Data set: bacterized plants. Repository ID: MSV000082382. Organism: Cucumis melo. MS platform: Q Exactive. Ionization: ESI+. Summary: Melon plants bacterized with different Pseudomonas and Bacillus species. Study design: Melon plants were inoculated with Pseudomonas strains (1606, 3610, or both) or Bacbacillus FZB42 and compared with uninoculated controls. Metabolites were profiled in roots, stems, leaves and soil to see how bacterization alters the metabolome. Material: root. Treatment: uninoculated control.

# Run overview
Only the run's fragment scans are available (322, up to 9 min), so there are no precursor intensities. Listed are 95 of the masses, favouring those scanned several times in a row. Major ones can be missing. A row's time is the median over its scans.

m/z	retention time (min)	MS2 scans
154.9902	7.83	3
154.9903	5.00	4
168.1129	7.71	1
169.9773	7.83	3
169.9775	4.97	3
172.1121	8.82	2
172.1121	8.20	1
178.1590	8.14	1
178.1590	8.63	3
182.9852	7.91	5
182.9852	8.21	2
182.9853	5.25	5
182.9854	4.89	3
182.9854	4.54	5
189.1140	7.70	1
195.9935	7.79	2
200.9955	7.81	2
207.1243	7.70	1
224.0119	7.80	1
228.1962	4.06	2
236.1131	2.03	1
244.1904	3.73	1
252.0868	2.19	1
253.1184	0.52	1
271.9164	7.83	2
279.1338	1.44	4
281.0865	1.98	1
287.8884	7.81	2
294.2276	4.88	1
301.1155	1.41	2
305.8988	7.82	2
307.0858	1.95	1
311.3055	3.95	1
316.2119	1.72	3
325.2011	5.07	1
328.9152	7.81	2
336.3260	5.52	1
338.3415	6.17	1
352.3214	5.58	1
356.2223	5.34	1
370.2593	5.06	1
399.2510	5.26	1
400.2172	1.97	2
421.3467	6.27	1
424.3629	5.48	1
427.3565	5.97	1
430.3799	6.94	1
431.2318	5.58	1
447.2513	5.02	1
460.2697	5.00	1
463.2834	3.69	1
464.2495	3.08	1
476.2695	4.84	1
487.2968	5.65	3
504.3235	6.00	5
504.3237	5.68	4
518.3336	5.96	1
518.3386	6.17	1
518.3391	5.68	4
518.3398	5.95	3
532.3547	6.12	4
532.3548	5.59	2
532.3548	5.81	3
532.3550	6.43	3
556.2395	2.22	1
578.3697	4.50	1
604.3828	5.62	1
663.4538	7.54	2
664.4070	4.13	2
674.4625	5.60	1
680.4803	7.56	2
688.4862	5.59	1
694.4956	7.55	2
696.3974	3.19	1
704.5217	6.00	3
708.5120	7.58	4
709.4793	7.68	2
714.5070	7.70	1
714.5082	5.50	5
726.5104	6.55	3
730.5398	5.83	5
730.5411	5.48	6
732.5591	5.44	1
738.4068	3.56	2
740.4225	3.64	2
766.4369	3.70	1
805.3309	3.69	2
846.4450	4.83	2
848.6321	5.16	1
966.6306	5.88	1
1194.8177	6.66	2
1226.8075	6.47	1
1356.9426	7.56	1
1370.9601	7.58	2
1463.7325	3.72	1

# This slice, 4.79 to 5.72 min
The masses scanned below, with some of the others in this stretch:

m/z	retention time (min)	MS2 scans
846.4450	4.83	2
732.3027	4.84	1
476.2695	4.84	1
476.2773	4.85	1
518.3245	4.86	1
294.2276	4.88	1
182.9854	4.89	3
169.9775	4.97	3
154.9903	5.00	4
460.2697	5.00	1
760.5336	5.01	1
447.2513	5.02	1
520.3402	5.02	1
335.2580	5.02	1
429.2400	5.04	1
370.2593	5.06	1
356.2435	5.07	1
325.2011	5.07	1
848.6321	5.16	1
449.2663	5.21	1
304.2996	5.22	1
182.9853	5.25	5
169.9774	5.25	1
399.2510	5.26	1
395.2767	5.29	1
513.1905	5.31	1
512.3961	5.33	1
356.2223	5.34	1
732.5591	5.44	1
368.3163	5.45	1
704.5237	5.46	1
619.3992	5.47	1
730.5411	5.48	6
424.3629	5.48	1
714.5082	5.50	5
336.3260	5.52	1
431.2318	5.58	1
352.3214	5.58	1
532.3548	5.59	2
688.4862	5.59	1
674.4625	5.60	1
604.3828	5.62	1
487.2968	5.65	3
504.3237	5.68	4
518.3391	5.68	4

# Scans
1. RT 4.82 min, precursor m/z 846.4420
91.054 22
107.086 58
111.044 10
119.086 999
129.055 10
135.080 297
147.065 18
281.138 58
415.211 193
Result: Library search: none. No confident formula. Small ions: 135.080 C9H11O+, 119.086 C9H11+, 107.086 C8H11+.

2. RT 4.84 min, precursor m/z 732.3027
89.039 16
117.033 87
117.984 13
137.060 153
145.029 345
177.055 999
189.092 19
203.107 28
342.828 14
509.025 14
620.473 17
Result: [M+NH4]+ of C40H42O12; best candidate, uncertain: COc1cc(C=CC(=O)OCC(Cc2ccc(O)c(OC)c2)C(COC(=O)C=Cc2ccc(O)c(OC)c2)Cc2ccc(O)c(OC)c2)ccc1O.
Possible structures for C40H42O12 [M+NH4]+ (probability):
COc1cc(C=CC(=O)OCC(Cc2ccc(O)c(OC)c2)C(COC(=O)C=Cc2ccc(O)c(OC)c2)Cc2ccc(O)c(OC)c2)ccc1O, p=0.65
COc1ccc(C=CC(=O)OCC(Cc2ccc(O)c(OC)c2)C(COC(=O)C=Cc2ccc(O)c(OC)c2)Cc2ccc(O)c(OC)c2)cc1O, p=0.07
other, p=0.28
Annotated peaks:
117.033 C8H5O+
137.060 C8H9O2+
145.029 C9H5O2+
177.055 C10H9O3+

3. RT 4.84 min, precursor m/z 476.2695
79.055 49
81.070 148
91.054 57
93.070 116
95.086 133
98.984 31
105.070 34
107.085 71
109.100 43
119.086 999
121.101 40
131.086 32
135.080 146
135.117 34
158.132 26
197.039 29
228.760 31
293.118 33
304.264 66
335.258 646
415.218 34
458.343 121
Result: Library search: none. No confident formula. Small ions: 119.086 C9H11+, 107.085 C8H11+, 95.086 C7H11+, 93.070 C7H9+, 91.054 C7H7+, 81.070 C6H9+.

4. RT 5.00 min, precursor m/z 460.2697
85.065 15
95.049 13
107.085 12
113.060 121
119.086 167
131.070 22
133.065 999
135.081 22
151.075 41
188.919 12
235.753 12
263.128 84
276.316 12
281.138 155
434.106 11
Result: Ion formula probably C26H38NO6+.
Annotated peaks:
113.060 C6H9O2+
119.086 C9H11+
133.065 C9H9O+
151.075 C9H11O2+
263.128 C15H19O4+
281.138 C15H21O5+

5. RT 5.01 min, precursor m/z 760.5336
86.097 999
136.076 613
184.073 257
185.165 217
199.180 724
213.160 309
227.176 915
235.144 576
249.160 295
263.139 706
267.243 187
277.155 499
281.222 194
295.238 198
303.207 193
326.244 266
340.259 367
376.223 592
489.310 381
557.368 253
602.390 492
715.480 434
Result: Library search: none. No confident formula. Small ions: 136.076 C8H10NO+, 86.097 C5H12N+.

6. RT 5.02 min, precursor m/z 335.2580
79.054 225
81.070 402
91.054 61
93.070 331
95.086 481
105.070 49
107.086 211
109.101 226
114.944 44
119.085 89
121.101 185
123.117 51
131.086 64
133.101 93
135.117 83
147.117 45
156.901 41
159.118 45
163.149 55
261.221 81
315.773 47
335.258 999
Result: A weak lead: MG 18:3, C21H36O4, [M+H-H2O]+.
Annotated peaks:
79.054 C6H7+
81.070 C6H9+
91.054 C7H7+
93.070 C7H9+
95.086 C7H11+
105.070 C8H9+
107.086 C8H11+
109.101 C8H13+
119.085 C9H11+
121.101 C9H13+
123.117 C9H15+
131.086 C10H11+
133.101 C10H13+
135.117 C10H15+
147.117 C11H15+
159.118 C12H15+
261.221 C18H29O+ (C3H6O2 lost)
335.258 precursor

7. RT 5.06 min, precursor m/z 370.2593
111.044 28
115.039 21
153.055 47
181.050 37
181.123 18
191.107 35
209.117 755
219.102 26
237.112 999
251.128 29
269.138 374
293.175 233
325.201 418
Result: Ion formula probably C20H36NO5+.
Annotated peaks:
153.055 C8H9O3+
209.117 C12H17O3+
269.138 C14H21O5+
293.175 C17H25O4+
325.201 C18H29O5+ (C2H7N lost)

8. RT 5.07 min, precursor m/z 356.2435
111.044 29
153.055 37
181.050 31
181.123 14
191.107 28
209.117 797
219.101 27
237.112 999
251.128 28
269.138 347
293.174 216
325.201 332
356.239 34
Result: Ion formula probably C19H34NO5+. Another ion of the same compound would help confirm this.
Annotated peaks:
209.117 C12H17O3+
269.138 C14H21O5+ (C5H13N lost)
293.174 C17H25O4+
325.201 C18H29O5+ (CH5N lost)

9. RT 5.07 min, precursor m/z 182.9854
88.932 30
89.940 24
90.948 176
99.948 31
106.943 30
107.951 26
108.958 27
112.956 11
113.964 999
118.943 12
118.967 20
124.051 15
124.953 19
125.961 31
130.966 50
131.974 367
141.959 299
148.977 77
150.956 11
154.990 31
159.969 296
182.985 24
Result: Likely inorganic or metal-containing ion.

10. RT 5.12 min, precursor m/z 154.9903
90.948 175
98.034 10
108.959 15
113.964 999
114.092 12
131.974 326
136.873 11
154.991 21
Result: Likely inorganic or metal-containing ion.

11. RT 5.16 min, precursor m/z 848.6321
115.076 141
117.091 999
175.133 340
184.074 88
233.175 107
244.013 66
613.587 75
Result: Likely CC(O)COC(C)COC(C)COC(C)COC(C)COC(C)COC(C)COC(C)COC(C)COC(C)COC(C)COC(C)COC(C)COC(C)CO (C42H86O15, [M+NH4]+).
Possible structures for C42H86O15 [M+NH4]+ (probability):
CC(O)COC(C)COC(C)COC(C)COC(C)COC(C)COC(C)COC(C)COC(C)COC(C)COC(C)COC(C)COC(C)COC(C)CO, p=0.76
other, p=0.24
Annotated peaks:
115.076 C6H11O2+
117.091 C6H13O2+
175.133 C9H19O3+
233.175 C12H25O4+

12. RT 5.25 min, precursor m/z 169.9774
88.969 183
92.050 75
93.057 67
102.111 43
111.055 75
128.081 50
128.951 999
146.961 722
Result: Likely inorganic or metal-containing ion.

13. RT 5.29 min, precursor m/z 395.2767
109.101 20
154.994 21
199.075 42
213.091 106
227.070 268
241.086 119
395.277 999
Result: Ion formula probably C21H40NaO5+. Another ion of the same compound would help confirm this.

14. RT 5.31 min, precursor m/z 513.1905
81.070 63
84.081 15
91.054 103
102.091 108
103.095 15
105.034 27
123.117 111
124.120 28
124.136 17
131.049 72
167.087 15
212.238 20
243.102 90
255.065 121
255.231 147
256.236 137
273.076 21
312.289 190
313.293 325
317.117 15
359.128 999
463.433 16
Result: C31H29O7+; most likely C31H28O7 as [M+H]+. No structure assigned. A better scan would help confirm this.
Annotated peaks:
81.070 C6H9+
91.054 C7H7+
123.117 C9H15+
131.049 C9H7O+
243.102 C15H15O3+
255.065 C15H11O4+
359.128 C23H19O4+

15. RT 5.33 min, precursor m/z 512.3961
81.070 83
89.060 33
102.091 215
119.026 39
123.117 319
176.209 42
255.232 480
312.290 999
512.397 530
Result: C29H54NO6+; most likely C29H53NO6 as [M+H]+. No structure assigned.
Possible structures for C29H53NO6 [M+H]+ (probability):
CCCCCCCCCCCCCC(=O)OCCN1C(C)(C)CC(OC(=O)CCC(=O)O)CC1(C)C (in silico), p=0.17
other, p=0.83
Annotated peaks:
81.070 C6H9+
102.091 C5H12NO+
123.117 C9H15+
255.232 C16H31O2+
312.290 C19H38NO2+
512.397 precursor

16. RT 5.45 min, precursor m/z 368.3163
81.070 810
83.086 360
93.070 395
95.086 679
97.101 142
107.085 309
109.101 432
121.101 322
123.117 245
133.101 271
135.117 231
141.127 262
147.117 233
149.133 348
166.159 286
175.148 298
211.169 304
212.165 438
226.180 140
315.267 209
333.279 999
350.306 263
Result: A weak lead: FA 20:1 amide of glycine, C22H41NO3, [M+H]+.
Annotated peaks:
81.070 C6H9+
83.086 C6H11+
93.070 C7H9+
95.086 C7H11+
97.101 C7H13+
107.085 C8H11+
109.101 C8H13+
121.101 C9H13+
123.117 C9H15+
133.101 C10H13+
135.117 C10H15+
141.127 C9H17O+
147.117 C11H15+
149.133 C11H17+
166.159 C11H20N+
175.148 C13H19+
211.169 C13H23O2+
212.165 C12H22NO2+
226.180 C13H24NO2+
315.267 C22H35O+ (2 H2O + NH3 lost)
333.279 C22H37O2+ (H2O + NH3 lost)
350.306 C22H40NO2+ (H2O lost)

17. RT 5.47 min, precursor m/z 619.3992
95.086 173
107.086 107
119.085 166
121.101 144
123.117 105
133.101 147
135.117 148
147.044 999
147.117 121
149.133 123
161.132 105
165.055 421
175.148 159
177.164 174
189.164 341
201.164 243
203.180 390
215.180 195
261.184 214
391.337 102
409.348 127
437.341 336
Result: [M+H]+ of C39H54O6; a weak lead is 3-O-cis-Coumaroylmaslinic acid, CC1(C)CCC2(C(=O)O)CCC3(C)C(=CCC4C5(C)CC(O)C(OC(=O)C=Cc6ccc(O)cc6)C(C)(C)C5CCC43C)C2C1 or something close to it.
Possible structures for C39H54O6 [M+H]+ (probability):
3-O-cis-Coumaroylmaslinic acid, CC1(C)CCC2(C(=O)O)CCC3(C)C(=CCC4C5(C)CC(O)C(OC(=O)C=Cc6ccc(O)cc6)C(C)(C)C5CCC43C)C2C1, p=0.17
CC1CCC2(C(=O)O)CCC3(C)C(=CCC4C5(C)CC(O)C(OC(=O)C=Cc6ccc(O)cc6)C(C)(C)C5CCC43C)C2C1C, p=0.09
other, p=0.74
Annotated peaks:
95.086 C7H11+
107.086 C8H11+
119.085 C9H11+
121.101 C9H13+
123.117 C9H15+
133.101 C10H13+
135.117 C10H15+
147.044 C9H7O2+
147.117 C11H15+
149.133 C11H17+
161.132 C12H17+
165.055 C9H9O3+
175.148 C13H19+
177.164 C13H21+
189.164 C14H21+
201.164 C15H21+
203.180 C15H23+
215.180 C16H23+
261.184 C17H25O2+
391.337 C29H43+
409.348 C29H45O+
437.341 C30H45O2+

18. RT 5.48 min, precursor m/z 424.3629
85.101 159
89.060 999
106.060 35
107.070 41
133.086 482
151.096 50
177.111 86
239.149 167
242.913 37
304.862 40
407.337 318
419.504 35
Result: [M+NH4]+ of C22H46O6; probably Laureth-5, CCCCCCCCCCCCOCCOCCOCCOCCOCCO or a near isomer.
Annotated peaks:
85.101 C6H13+
107.070 C4H11O3+
151.096 C6H15O4+
239.149 C10H23O6+
407.337 C22H47O6+ (NH3 lost)

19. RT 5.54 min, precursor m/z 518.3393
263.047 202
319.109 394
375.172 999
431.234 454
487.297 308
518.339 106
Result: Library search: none. Candidate ion formulas, none certain: C30H49NO4P+, score 0.36. Mass differences fit CH5N to 487.297.

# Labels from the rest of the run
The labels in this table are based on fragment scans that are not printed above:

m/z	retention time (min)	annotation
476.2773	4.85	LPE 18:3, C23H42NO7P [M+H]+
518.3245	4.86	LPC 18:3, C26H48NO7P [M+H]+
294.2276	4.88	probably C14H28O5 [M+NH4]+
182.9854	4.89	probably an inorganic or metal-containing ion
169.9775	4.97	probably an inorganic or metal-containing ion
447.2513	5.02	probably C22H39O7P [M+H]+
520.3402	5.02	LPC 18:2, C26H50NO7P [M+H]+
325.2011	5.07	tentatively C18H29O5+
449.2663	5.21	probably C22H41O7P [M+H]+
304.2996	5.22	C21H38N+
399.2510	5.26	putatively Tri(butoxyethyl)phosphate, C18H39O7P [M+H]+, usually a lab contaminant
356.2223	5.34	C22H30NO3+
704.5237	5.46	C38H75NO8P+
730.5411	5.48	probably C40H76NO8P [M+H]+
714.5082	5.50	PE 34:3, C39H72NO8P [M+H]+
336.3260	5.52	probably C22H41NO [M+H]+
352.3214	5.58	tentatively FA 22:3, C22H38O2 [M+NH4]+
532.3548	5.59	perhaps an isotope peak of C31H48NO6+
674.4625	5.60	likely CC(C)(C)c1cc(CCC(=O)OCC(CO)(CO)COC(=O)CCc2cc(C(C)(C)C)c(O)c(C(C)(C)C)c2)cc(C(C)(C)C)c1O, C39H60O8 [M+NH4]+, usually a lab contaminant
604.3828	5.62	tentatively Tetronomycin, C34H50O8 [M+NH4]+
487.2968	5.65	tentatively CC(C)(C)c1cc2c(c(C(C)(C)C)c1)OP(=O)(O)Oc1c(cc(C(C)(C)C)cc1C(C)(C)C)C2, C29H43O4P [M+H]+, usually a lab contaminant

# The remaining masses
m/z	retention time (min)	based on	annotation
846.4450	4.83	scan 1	unlabelled
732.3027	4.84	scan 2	tentatively COc1cc(C=CC(=O)OCC(Cc2ccc(O)c(OC)c2)C(COC(=O)C=Cc2ccc(O)c(OC)c2)Cc2ccc(O)c(OC)c2)ccc1O, C40H42O12 [M+NH4]+
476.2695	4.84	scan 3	unlabelled
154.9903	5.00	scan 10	probably an inorganic or metal-containing ion
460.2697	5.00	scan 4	tentatively C26H38NO6+
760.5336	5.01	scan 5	unlabelled
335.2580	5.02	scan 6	tentatively MG 18:3, C21H36O4 [M+H-H2O]+
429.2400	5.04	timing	probably [M+H-H2O]+ of the molecule that gives 447.2513 (C22H39O7P)
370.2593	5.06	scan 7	tentatively C20H36NO5+
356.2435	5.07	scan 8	tentatively C19H34NO5+
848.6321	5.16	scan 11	likely CC(O)COC(C)COC(C)COC(C)COC(C)COC(C)COC(C)COC(C)COC(C)COC(C)COC(C)COC(C)COC(C)COC(C)CO, C42H86O15 [M+NH4]+, usually a lab contaminant
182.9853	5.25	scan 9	probably an inorganic or metal-containing ion
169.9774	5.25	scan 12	probably an inorganic or metal-containing ion
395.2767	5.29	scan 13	tentatively C21H40NaO5+
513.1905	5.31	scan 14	probably C31H28O7 [M+H]+
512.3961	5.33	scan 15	probably C29H53NO6 [M+H]+
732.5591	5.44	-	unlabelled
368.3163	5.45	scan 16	tentatively FA 20:1 amide of glycine, C22H41NO3 [M+H]+
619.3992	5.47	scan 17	tentatively 3-O-cis-Coumaroylmaslinic acid or an isomer, C39H54O6 [M+H]+
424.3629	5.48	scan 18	likely Laureth-5 or an isomer, C22H46O6 [M+NH4]+, usually a lab contaminant
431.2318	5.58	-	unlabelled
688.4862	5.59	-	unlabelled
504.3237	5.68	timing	probably [M+NH4]+ of the molecule that gives 487.2968 (C29H43O4P), usually a lab contaminant
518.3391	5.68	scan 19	unlabelled

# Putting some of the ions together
- At 5.02 min, 2 masses probably come from one molecule, C22H39O7P: 447.2513 [M+H]+ and 429.2400 [M+H-H2O]+.
- At 5.65 min, 2 masses probably come from one molecule, tentatively CC(C)(C)c1cc2c(c(C(C)(C)C)c1)OP(=O)(O)Oc1c(cc(C(C)(C)C)cc1C(C)(C)C)C2 (C29H43O4P), usually a lab contaminant: 487.2968 [M+H]+ and 504.3237 [M+NH4]+.